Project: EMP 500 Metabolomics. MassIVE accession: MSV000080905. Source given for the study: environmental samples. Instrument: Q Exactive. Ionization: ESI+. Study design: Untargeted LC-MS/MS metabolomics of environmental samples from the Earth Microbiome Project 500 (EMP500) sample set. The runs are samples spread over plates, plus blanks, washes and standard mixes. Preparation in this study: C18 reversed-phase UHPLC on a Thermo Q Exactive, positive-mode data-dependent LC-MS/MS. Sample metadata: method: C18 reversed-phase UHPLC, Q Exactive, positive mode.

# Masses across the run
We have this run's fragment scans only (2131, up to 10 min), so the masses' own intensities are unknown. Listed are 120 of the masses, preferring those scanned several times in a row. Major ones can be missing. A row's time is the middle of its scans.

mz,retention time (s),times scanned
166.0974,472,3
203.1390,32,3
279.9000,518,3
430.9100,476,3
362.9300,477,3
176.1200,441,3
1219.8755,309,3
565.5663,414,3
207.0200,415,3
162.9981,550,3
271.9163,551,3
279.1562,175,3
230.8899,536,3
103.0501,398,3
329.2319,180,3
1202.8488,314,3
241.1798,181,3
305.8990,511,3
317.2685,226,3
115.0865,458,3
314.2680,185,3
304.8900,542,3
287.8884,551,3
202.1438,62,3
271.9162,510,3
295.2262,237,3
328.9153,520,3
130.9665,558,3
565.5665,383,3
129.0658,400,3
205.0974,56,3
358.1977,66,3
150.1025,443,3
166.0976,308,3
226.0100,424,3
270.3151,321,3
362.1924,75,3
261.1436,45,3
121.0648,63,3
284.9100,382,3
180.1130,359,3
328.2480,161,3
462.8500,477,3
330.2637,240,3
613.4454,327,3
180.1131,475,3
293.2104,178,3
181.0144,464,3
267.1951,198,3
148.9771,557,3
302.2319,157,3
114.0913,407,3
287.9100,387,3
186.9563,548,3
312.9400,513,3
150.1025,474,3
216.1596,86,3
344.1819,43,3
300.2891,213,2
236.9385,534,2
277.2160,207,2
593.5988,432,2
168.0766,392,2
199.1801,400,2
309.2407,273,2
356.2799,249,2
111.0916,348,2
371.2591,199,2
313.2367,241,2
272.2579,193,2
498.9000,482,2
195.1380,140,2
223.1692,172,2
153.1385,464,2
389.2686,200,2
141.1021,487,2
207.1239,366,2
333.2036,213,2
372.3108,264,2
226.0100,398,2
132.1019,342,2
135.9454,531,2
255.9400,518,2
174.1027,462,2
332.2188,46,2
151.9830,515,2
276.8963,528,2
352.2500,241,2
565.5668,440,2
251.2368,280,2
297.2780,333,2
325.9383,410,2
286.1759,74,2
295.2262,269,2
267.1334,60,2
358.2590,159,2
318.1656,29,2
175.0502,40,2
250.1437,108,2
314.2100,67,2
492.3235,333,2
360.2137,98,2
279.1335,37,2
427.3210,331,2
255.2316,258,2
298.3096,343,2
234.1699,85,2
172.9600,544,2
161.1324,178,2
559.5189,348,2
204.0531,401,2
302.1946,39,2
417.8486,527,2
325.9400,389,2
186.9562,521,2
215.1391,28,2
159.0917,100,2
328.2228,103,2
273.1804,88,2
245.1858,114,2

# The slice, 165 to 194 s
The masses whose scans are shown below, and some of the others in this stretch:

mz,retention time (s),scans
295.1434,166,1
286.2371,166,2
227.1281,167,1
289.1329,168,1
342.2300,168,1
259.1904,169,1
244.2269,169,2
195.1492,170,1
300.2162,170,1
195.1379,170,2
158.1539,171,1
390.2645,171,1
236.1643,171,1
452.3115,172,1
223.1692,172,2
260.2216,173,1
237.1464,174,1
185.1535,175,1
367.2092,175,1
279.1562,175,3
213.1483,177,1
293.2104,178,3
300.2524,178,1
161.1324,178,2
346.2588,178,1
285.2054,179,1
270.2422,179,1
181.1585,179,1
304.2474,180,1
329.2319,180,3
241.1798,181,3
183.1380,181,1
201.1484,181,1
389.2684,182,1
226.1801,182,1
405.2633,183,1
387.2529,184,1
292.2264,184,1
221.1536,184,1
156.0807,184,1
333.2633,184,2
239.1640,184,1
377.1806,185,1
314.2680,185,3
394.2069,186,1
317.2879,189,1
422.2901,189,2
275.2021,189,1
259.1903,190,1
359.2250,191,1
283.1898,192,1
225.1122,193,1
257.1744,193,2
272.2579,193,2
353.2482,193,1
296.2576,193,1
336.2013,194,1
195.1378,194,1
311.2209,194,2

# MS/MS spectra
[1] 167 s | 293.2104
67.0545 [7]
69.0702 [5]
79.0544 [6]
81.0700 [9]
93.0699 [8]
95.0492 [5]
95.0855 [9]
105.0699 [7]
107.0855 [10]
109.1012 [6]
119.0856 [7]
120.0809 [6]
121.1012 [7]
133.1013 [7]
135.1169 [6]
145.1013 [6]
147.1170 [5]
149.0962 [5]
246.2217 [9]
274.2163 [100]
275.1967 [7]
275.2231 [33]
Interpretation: The ion is C18H29O3+.

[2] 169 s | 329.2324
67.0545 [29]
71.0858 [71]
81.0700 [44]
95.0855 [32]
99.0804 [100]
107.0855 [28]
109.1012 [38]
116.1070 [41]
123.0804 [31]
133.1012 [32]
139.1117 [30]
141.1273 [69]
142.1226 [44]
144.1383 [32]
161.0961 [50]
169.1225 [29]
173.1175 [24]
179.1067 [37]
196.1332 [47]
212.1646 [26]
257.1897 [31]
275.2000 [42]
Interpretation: Best ion formula, uncertain: C18H33O5+. Estimated probability 0.80.
Assigned peaks:
275.2000: C18H27O2+ (3 H2O lost)
257.1897: C18H25O+
179.1067: C11H15O2+
173.1175: C9H17O3+
169.1225: C10H17O2+
161.0961: C11H13O+
141.1273: C9H17O+
139.1117: C9H15O+
133.1012: C10H13+
123.0804: C8H11O+
109.1012: C8H13+
107.0855: C8H11+
99.0804: C6H11O+
95.0855: C7H11+
81.0700: C6H9+
71.0858: C5H11+
67.0545: C5H7+

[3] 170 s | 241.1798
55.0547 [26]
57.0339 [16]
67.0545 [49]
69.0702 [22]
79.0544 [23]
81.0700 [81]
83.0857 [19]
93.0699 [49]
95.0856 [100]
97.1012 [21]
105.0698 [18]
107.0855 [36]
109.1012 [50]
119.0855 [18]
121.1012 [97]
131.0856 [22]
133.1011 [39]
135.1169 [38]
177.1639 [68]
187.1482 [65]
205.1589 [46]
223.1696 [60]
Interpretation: The ion is C14H25O3+. This scan alone may not settle the call. Estimated probability 0.98.
Assigned peaks:
223.1696: C14H23O2+ (H2O lost)
205.1589: C14H21O+ (2 H2O lost)
187.1482: C14H19+ (3 H2O lost)
177.1639: C13H21+ (CH2O2 + H2O lost)
135.1169: C10H15+
131.0856: C10H11+
121.1012: C9H13+
119.0855: C9H11+
109.1012: C8H13+
107.0855: C8H11+
105.0698: C8H9+
97.1012: C7H13+
95.0856: C7H11+
93.0699: C7H9+
83.0857: C6H11+
81.0700: C6H9+
79.0544: C6H7+
69.0702: C5H9+
67.0545: C5H7+
57.0339: C3H5O+
55.0547: C4H7+

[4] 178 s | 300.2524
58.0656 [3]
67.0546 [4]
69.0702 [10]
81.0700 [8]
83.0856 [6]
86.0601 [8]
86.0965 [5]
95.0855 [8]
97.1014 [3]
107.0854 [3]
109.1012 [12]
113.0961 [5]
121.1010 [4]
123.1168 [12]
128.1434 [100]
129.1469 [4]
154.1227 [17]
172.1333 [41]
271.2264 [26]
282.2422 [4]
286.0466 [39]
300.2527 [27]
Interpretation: Best ion formula, uncertain: C17H34NO3+. Estimated probability 0.79.
Assigned peaks:
300.2527: C17H34NO3+ precursor
271.2264: C16H31O3+ (CH3N lost)
172.1333: C9H18NO2+
154.1227: C9H16NO+
128.1434: C8H18N+
123.1168: C9H15+
113.0961: C7H13O+
109.1012: C8H13+
95.0855: C7H11+
86.0965: C5H12N+
86.0601: C4H8NO+
83.0856: C6H11+
81.0700: C6H9+
69.0702: C5H9+
67.0546: C5H7+

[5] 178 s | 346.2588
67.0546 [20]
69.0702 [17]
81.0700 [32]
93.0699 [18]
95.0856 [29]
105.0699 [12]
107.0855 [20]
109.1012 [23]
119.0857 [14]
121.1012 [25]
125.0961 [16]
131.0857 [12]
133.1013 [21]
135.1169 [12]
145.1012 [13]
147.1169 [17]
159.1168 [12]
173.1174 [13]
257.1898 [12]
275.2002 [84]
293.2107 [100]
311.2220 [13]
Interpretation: Tentatively the lipid FA 18:2;O3 (C18H32O5, [M+NH4]+). Estimated probability 0.69.
Assigned peaks:
311.2220: C18H31O4+ (H2O + NH3 lost)
293.2107: C18H29O3+ (2 H2O + NH3 lost)
275.2002: C18H27O2+
257.1898: C18H25O+
173.1174: C9H17O3+
159.1168: C12H15+
147.1169: C11H15+
145.1012: C11H13+
135.1169: C10H15+
133.1013: C10H13+
131.0857: C10H11+
125.0961: C8H13O+
121.1012: C9H13+
119.0857: C9H11+
109.1012: C8H13+
107.0855: C8H11+
105.0699: C8H9+
95.0856: C7H11+
93.0699: C7H9+
81.0700: C6H9+
69.0702: C5H9+
67.0546: C5H7+

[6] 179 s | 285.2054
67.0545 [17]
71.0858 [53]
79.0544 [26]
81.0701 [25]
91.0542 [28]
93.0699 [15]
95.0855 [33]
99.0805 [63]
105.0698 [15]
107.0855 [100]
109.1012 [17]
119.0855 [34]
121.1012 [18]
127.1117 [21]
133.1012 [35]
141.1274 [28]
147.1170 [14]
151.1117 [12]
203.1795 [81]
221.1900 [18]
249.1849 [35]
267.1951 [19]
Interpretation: Likely formula C16H28O4 ([M+H]+, ion C16H29O4+). Estimated probability 0.81.
Assigned peaks:
267.1951: C16H27O3+ (H2O lost)
249.1849: C16H25O2+ (2 H2O lost)
221.1900: C15H25O+ (CH2O2 + H2O lost)
203.1795: C15H23+
151.1117: C10H15O+
147.1170: C11H15+
141.1274: C9H17O+
133.1012: C10H13+
127.1117: C8H15O+
121.1012: C9H13+
119.0855: C9H11+
109.1012: C8H13+
107.0855: C8H11+
105.0698: C8H9+
99.0805: C6H11O+
95.0855: C7H11+
93.0699: C7H9+
91.0542: C7H7+
81.0701: C6H9+
79.0544: C6H7+
71.0858: C5H11+
67.0545: C5H7+

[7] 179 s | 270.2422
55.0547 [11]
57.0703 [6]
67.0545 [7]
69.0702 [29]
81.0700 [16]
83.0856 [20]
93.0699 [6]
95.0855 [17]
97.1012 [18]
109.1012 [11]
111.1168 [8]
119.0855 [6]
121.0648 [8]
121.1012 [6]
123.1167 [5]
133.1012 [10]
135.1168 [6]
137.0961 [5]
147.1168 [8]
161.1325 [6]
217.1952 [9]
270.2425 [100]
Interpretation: The ion is C16H32NO2+. Estimated probability 0.99.
Assigned peaks:
270.2425: C16H32NO2+ precursor
217.1952: C16H25+ (2 H2O + NH3 lost)
147.1168: C11H15+
137.0961: C9H13O+
135.1168: C10H15+
133.1012: C10H13+
123.1167: C9H15+
121.1012: C9H13+
121.0648: C8H9O+
119.0855: C9H11+
111.1168: C8H15+
109.1012: C8H13+
97.1012: C7H13+
95.0855: C7H11+
93.0699: C7H9+
83.0856: C6H11+
81.0700: C6H9+
69.0702: C5H9+
67.0545: C5H7+
57.0703: C4H9+
55.0547: C4H7+

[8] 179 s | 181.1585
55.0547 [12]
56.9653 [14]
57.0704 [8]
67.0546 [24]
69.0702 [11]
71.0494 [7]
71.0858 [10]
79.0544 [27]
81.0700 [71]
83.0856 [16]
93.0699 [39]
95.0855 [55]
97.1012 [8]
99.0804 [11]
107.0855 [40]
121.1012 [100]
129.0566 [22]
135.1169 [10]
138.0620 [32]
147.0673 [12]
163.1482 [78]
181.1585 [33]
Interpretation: The ion is C12H21O+. Estimated probability 1.00.
Assigned peaks:
181.1585: C12H21O+ precursor
163.1482: C12H19+ (H2O lost)
135.1169: C10H15+ (C2H6O lost)
121.1012: C9H13+ (C3H8O lost)
107.0855: C8H11+ (C4H10O lost)
99.0804: C6H11O+ (C6H10 lost)
97.1012: C7H13+ (C5H8O lost)
95.0855: C7H11+ (C5H10O lost)
93.0699: C7H9+ (C5H12O lost)
83.0856: C6H11+ (C6H10O lost)
81.0700: C6H9+
79.0544: C6H7+
71.0858: C5H11+
71.0494: C4H7O+
69.0702: C5H9+
67.0546: C5H7+
57.0704: C4H9+
55.0547: C4H7+

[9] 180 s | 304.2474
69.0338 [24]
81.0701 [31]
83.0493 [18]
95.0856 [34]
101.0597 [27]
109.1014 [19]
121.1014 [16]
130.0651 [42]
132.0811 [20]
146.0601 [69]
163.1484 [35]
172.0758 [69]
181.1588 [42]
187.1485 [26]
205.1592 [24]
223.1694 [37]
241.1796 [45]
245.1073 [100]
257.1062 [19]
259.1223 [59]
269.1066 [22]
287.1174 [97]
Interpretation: Best ion formula, uncertain: C16H34NO4+. Another ion of the same compound would help confirm this.

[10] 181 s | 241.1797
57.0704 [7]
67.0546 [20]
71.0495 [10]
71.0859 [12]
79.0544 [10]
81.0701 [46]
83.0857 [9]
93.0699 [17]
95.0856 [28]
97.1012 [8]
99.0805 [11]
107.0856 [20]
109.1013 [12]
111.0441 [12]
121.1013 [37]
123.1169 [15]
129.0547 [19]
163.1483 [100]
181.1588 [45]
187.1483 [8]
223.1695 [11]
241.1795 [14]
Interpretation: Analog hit: FA 12:1;O | [M+H]+ | delta +26.0157 | +C2H2. (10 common, 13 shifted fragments) Ion C14H25O3+, neutral C14H24O3. Treat the relationship as a lead only.
Assigned peaks:
241.1795: C14H25O3+ precursor
223.1695: C14H23O2+ (H2O lost)
187.1483: C14H19+ (3 H2O lost)
181.1588: C12H21O+ (C2H4O2 lost)
163.1483: C12H19+ (C2H6O3 lost)
123.1169: C9H15+
121.1013: C9H13+
109.1013: C8H13+
107.0856: C8H11+
99.0805: C6H11O+
97.1012: C7H13+
95.0856: C7H11+
93.0699: C7H9+
83.0857: C6H11+
81.0701: C6H9+
79.0544: C6H7+
71.0495: C4H7O+
67.0546: C5H7+
57.0704: C4H9+

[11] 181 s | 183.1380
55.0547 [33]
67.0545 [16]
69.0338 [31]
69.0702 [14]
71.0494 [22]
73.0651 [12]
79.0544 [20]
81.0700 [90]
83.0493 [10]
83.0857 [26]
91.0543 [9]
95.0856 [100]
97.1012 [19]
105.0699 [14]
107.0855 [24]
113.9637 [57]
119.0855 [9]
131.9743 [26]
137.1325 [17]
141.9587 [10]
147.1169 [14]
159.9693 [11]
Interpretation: Likely formula C11H18O2 ([M+H]+, ion C11H19O2+). Estimated probability 0.74.
Assigned peaks:
147.1169: C11H15+ (2 H2O lost)
137.1325: C10H17+ (CH2O2 lost)
119.0855: C9H11+
107.0855: C8H11+ (C3H8O2 lost)
105.0699: C8H9+
97.1012: C7H13+ (C4H6O2 lost)
95.0856: C7H11+ (C4H8O2 lost)
91.0543: C7H7+
83.0857: C6H11+
83.0493: C5H7O+
81.0700: C6H9+
79.0544: C6H7+
73.0651: C4H9O+
71.0494: C4H7O+
69.0702: C5H9+
69.0338: C4H5O+
67.0545: C5H7+
55.0547: C4H7+

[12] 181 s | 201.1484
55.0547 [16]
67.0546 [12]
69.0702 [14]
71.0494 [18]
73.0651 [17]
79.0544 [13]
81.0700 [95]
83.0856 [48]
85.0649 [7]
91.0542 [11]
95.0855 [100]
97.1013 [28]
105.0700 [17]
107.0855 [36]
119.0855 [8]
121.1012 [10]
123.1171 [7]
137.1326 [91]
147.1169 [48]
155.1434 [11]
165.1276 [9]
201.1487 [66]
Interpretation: Level 3: related to the [M+H-H2O]+ ion of Brassylic acid, O=C(O)CCCCCCCCCCCC(=O)O, with -C2H2 (-26.0157 Da). 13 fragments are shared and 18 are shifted. That gives C11H21O3+. The link is tentative.
Assigned peaks:
201.1487: C11H21O3+ precursor
165.1276: C11H17O+ (2 H2O lost)
155.1434: C10H19O+ (CH2O2 lost)
147.1169: C11H15+ (3 H2O lost)
137.1326: C10H17+ (CH2O2 + H2O lost)
123.1171: C9H15+ (C2H6O3 lost)
121.1012: C9H13+
119.0855: C9H11+
107.0855: C8H11+
105.0700: C8H9+
97.1013: C7H13+
95.0855: C7H11+
91.0542: C7H7+
85.0649: C5H9O+
83.0856: C6H11+
81.0700: C6H9+
79.0544: C6H7+
73.0651: C4H9O+
71.0494: C4H7O+
69.0702: C5H9+
67.0546: C5H7+
55.0547: C4H7+

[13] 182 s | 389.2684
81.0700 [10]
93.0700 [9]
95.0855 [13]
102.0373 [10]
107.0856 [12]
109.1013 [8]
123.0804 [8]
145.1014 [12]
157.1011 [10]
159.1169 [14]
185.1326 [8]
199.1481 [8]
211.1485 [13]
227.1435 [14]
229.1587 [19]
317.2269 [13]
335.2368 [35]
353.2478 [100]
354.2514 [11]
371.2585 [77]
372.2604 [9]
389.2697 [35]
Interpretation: The ion is C24H37O4+. Estimated probability 1.00. Likely class: Steroids and steroid derivatives.
Assigned peaks:
389.2697: C24H37O4+ precursor
371.2585: C24H35O3+ (H2O lost)
353.2478: C24H33O2+ (2 H2O lost)
335.2368: C24H31O+ (3 H2O lost)
317.2269: C24H29+
229.1587: C16H21O+
227.1435: C16H19O+
211.1485: C16H19+
199.1481: C15H19+
185.1326: C14H17+
159.1169: C12H15+
157.1011: C12H13+
145.1014: C11H13+
123.0804: C8H11O+
109.1013: C8H13+
107.0856: C8H11+
95.0855: C7H11+
93.0700: C7H9+
81.0700: C6H9+

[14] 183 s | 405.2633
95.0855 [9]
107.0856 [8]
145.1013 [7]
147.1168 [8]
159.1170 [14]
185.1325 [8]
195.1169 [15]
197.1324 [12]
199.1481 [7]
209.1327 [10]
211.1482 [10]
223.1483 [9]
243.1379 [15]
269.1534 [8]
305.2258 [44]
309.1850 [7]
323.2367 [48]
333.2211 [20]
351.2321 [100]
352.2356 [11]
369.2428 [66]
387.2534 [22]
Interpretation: Level 2: 3a-7,12-diketo-cholanic-acid | C24H36O5 | [M+H]+ | C(CC(C)C1CCC2C3C(=O)CC4CC(O)CCC4(C)C3CC(=O)C12C)C(=O)O.
Assigned peaks:
387.2534: C24H35O4+ (H2O lost)
369.2428: C24H33O3+ (2 H2O lost)
351.2321: C24H31O2+ (3 H2O lost)
333.2211: C24H29O+
323.2367: C23H31O+
309.1850: C21H25O2+
305.2258: C23H29+
243.1379: C16H19O2+
211.1482: C16H19+
209.1327: C16H17+
199.1481: C15H19+
197.1324: C15H17+
195.1169: C15H15+
185.1325: C14H17+
159.1170: C12H15+
147.1168: C11H15+
145.1013: C11H13+
107.0856: C8H11+
95.0855: C7H11+

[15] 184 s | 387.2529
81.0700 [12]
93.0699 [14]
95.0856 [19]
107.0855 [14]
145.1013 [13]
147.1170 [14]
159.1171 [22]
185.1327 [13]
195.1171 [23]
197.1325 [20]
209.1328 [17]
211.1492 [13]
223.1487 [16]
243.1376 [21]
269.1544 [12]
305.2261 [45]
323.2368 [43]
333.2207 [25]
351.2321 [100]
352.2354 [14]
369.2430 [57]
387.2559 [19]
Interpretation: Elutes with scan 14, and together they fit one molecule, C24H36O5, as [M+H]+ there and [M+H-H2O]+ here. So this ion is probably C24H35O4+.
Assigned peaks:
387.2559: C24H35O4+ precursor
369.2430: C24H33O3+ (H2O lost)
351.2321: C24H31O2+ (2 H2O lost)
333.2207: C24H29O+ (3 H2O lost)
323.2368: C23H31O+ (CH2O2 + H2O lost)
305.2261: C23H29+
269.1544: C18H21O2+
243.1376: C16H19O2+
223.1487: C17H19+
211.1492: C16H19+
209.1328: C16H17+
197.1325: C15H17+
195.1171: C15H15+
185.1327: C14H17+
159.1171: C12H15+
147.1170: C11H15+
145.1013: C11H13+
107.0855: C8H11+
95.0856: C7H11+
93.0699: C7H9+
81.0700: C6H9+

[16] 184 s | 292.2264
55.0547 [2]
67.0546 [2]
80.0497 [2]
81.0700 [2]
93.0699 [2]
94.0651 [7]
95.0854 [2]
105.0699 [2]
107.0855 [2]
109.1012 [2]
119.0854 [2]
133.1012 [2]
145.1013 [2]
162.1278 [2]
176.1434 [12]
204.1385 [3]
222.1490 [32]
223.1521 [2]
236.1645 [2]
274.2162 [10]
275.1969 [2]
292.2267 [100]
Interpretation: The ion is C18H30NO2+. Estimated probability 0.99.
Assigned peaks:
292.2267: C18H30NO2+ precursor
274.2162: C18H28NO+ (H2O lost)
236.1645: C14H22NO2+ (C4H8 lost)
222.1490: C13H20NO2+ (C5H10 lost)
204.1385: C13H18NO+ (C5H12O lost)
176.1434: C12H18N+
162.1278: C11H16N+
145.1013: C11H13+
133.1012: C10H13+
119.0854: C9H11+
109.1012: C8H13+
107.0855: C8H11+
105.0699: C8H9+
95.0854: C7H11+
94.0651: C6H8N+
93.0699: C7H9+
81.0700: C6H9+
80.0497: C5H6N+
67.0546: C5H7+
55.0547: C4H7+

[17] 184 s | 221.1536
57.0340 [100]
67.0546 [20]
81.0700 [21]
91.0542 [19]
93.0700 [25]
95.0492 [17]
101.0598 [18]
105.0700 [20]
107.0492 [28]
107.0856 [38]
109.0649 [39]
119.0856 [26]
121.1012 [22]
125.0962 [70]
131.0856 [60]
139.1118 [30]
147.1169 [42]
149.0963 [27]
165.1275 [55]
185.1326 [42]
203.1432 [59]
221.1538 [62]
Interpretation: The ion is C14H21O2+. Estimated probability 1.00.
Assigned peaks:
221.1538: C14H21O2+ precursor
203.1432: C14H19O+ (H2O lost)
185.1326: C14H17+ (2 H2O lost)
165.1275: C11H17O+ (C3H4O lost)
149.0963: C10H13O+ (C4H8O lost)
147.1169: C11H15+ (C3H6O2 lost)
139.1118: C9H15O+ (C5H6O lost)
131.0856: C10H11+ (C4H10O2 lost)
125.0962: C8H13O+ (C6H8O lost)
121.1012: C9H13+
119.0856: C9H11+
109.0649: C7H9O+
107.0856: C8H11+
107.0492: C7H7O+
105.0700: C8H9+
101.0598: C5H9O2+
95.0492: C6H7O+
93.0700: C7H9+
91.0542: C7H7+
81.0700: C6H9+
67.0546: C5H7+
57.0340: C3H5O+

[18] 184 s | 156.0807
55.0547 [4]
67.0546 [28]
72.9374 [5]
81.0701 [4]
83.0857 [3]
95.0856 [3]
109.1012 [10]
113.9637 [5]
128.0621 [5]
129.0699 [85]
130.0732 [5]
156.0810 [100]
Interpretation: The ion is C11H10N+. Estimated probability 0.96.
Assigned peaks:
156.0810: C11H10N+ precursor
129.0699: C10H9+ (HCN lost)
67.0546: C5H7+ (C6H3N lost)

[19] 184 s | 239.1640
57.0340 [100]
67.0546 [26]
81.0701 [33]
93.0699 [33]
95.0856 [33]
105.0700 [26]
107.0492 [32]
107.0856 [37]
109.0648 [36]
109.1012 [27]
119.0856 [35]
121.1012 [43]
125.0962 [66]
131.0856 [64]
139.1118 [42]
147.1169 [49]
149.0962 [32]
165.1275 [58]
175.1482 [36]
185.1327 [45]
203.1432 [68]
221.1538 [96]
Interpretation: The ion is C14H23O3+. Estimated probability 0.99.
Assigned peaks:
221.1538: C14H21O2+ (H2O lost)
203.1432: C14H19O+ (2 H2O lost)
185.1327: C14H17+ (3 H2O lost)
175.1482: C13H19+ (CH2O2 + H2O lost)
165.1275: C11H17O+ (C3H6O2 lost)
149.0962: C10H13O+ (C4H10O2 lost)
147.1169: C11H15+ (C3H8O3 lost)
139.1118: C9H15O+
131.0856: C10H11+
125.0962: C8H13O+
121.1012: C9H13+
119.0856: C9H11+
109.1012: C8H13+
109.0648: C7H9O+
107.0856: C8H11+
107.0492: C7H7O+
105.0700: C8H9+
95.0856: C7H11+
93.0699: C7H9+
81.0701: C6H9+
67.0546: C5H7+
57.0340: C3H5O+

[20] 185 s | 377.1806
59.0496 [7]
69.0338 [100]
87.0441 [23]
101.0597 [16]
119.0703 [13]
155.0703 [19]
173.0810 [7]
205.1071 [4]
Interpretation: The ion is C17H29O9+. Estimated probability 0.98. Likely class: Carboxylic acids and derivatives.
Assigned peaks:
205.1071: C9H17O5+
173.0810: C8H13O4+
155.0703: C8H11O3+
119.0703: C5H11O3+
101.0597: C5H9O2+
87.0441: C4H7O2+
69.0338: C4H5O+
59.0496: C3H7O+

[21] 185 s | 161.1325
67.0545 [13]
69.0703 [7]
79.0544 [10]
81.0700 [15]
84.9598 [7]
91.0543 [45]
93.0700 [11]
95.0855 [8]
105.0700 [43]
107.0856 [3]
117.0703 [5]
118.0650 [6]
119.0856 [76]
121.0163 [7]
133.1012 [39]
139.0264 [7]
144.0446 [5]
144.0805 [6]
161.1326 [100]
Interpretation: The ion is C12H17+. Estimated probability 0.99.
Assigned peaks:
161.1326: C12H17+ precursor
133.1012: C10H13+ (C2H4 lost)
119.0856: C9H11+ (C3H6 lost)
117.0703: C9H9+ (C3H8 lost)
105.0700: C8H9+ (C4H8 lost)
95.0855: C7H11+ (C5H6 lost)
93.0700: C7H9+ (C5H8 lost)
91.0543: C7H7+ (C5H10 lost)
81.0700: C6H9+ (C6H8 lost)
79.0544: C6H7+ (C6H10 lost)
69.0703: C5H9+ (C7H8 lost)
67.0545: C5H7+ (C7H10 lost)

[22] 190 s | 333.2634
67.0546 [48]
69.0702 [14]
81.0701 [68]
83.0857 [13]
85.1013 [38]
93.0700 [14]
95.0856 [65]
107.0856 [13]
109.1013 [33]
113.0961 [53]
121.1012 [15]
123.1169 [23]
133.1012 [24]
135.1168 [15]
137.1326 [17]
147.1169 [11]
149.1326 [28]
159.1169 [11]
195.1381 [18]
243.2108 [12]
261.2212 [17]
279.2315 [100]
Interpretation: Likely formula C18H36O5 ([M+H]+, ion C18H37O5+). Estimated probability 0.99. Likely class: Fatty Acyls.
Assigned peaks:
279.2315: C18H31O2+ (3 H2O lost)
261.2212: C18H29O+
243.2108: C18H27+
159.1169: C12H15+
149.1326: C11H17+
147.1169: C11H15+
137.1326: C10H17+
135.1168: C10H15+
133.1012: C10H13+
123.1169: C9H15+
121.1012: C9H13+
113.0961: C7H13O+
109.1013: C8H13+
107.0856: C8H11+
95.0856: C7H11+
93.0700: C7H9+
85.1013: C6H13+
83.0857: C6H11+
81.0701: C6H9+
69.0702: C5H9+
67.0546: C5H7+
Possible structures for C18H36O5 [M+H]+ (probability):
0.05 CCCCCC(O)C(O)CC(O)CCCCCCCCC(=O)O (in silico)
0.04 9,10,13-trihydroxystearic acid, CCCCCC(O)CCC(O)C(O)CCCCCCCC(=O)O
0.03 9,12,13-trihydroxyoctadecanoic acid, CCCCCC(O)C(O)CCC(O)CCCCCCCC(=O)O (in silico)
0.88 none of these

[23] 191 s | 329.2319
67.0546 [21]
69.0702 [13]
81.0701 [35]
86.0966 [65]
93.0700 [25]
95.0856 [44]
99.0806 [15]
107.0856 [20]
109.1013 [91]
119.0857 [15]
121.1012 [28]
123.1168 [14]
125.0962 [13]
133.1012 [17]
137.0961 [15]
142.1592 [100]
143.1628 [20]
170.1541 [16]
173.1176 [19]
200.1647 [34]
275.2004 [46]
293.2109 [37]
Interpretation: This mass peaks at the same time as that of scan 5, and together they fit one molecule, C18H32O5, as [M+NH4]+ there and [M+H]+ here. From this scan alone: Mass differences fit 2 H2O to 293.2109, 3 H2O to 275.2004. Small ions: 173.1176 C9H17O3+, 142.1592 C9H20N+, 125.0962 C8H13O+, 123.1168 C9H15+, 121.1012 C9H13+, 119.0857 C9H11+, 109.1013 C8H13+, 107.0856 C8H11+, 99.0806 C6H11O+, 95.0856 C7H11+, 93.0700 C7H9+, 86.0966 C5H12N+, 81.0701 C6H9+, 69.0702 C5H9+, 67.0546 C5H7+.

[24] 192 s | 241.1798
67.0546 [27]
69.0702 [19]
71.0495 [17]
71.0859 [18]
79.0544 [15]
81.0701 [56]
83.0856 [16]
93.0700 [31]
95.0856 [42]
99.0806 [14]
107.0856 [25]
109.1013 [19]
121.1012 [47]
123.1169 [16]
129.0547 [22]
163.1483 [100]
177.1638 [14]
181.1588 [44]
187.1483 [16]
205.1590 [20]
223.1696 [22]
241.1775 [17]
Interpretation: The ion is C14H25O3+. Estimated probability 0.97.
Assigned peaks:
241.1775: C14H25O3+ precursor
223.1696: C14H23O2+ (H2O lost)
205.1590: C14H21O+ (2 H2O lost)
187.1483: C14H19+ (3 H2O lost)
181.1588: C12H21O+ (C2H4O2 lost)
177.1638: C13H21+ (CH2O2 + H2O lost)
163.1483: C12H19+ (C2H6O3 lost)
129.0547: C6H9O3+
123.1169: C9H15+
121.1012: C9H13+
109.1013: C8H13+
107.0856: C8H11+
99.0806: C6H11O+
95.0856: C7H11+
93.0700: C7H9+
83.0856: C6H11+
81.0701: C6H9+
79.0544: C6H7+
71.0859: C5H11+
71.0495: C4H7O+
69.0702: C5H9+
67.0546: C5H7+

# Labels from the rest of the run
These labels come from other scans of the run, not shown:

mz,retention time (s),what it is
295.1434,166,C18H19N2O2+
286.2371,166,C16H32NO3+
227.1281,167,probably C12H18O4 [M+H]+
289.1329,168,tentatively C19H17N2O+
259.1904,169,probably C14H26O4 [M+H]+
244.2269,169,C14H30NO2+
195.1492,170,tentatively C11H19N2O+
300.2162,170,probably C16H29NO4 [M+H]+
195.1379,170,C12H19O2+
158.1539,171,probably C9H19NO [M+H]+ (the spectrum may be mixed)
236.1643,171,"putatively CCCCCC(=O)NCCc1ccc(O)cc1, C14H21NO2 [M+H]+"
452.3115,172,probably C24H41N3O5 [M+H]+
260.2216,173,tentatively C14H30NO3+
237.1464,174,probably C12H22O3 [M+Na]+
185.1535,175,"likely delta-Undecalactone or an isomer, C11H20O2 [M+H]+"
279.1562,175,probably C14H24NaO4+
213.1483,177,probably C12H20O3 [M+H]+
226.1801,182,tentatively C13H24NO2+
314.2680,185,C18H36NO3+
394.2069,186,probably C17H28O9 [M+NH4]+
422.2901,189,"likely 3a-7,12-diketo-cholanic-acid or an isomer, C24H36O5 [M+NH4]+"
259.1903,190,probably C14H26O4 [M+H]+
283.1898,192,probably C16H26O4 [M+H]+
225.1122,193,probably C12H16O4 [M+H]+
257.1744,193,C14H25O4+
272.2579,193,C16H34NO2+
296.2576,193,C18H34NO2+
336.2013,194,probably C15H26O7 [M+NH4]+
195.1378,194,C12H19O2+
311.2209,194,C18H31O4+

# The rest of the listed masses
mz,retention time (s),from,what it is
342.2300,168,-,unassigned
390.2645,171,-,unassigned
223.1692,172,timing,probably [M+H-2H2O]+ of the molecule that gives 259.1904 (C14H26O4)
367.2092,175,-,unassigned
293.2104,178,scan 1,probably C18H29O3+
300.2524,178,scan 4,tentatively C17H34NO3+
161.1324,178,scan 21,C12H17+
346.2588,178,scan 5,"tentatively FA 18:2;O3, C18H32O5 [M+NH4]+"
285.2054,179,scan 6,probably C16H28O4 [M+H]+
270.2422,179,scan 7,C16H32NO2+
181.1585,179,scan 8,C12H21O+
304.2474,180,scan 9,tentatively C16H34NO4+
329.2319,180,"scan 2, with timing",probably [M+H]+ of the molecule that gives 346.2588 (tentatively FA 18:2;O3)
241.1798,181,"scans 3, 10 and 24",probably C14H24O3 [M+H]+
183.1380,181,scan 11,probably C11H18O2 [M+H]+
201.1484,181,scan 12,C11H21O3+
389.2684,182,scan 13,C24H37O4+
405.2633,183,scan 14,"putatively 3a-7,12-diketo-cholanic-acid, C24H36O5 [M+H]+"
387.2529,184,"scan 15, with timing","probably [M+H-H2O]+ of the molecule that gives 405.2633 (putatively 3a-7,12-diketo-cholanic-acid)"
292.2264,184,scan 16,C18H30NO2+
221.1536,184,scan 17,C14H21O2+
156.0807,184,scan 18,C11H10N+
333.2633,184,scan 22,probably C18H36O5 [M+H]+
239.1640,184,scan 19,C14H23O3+
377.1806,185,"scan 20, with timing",probably [M+H]+ of the molecule that gives 394.2069 (C17H28O9)
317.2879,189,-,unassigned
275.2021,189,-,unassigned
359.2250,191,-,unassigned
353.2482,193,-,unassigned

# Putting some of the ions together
- At 169 s, 2 masses probably come from one molecule, C14H26O4: 259.1904 [M+H]+ and 223.1692 [M+H-2H2O]+.
- At 178 s, 2 masses probably come from one molecule, tentatively FA 18:2;O3 (C18H32O5): 346.2588 [M+NH4]+ and 329.2319 [M+H]+.
- At 183 s, 2 masses probably come from one molecule, putatively 3a-7,12-diketo-cholanic-acid (C24H36O5): 405.2633 [M+H]+ and 387.2529 [M+H-H2O]+.
- At 186 s, 2 masses probably come from one molecule, C17H28O9: 394.2069 [M+NH4]+ and 377.1806 [M+H]+.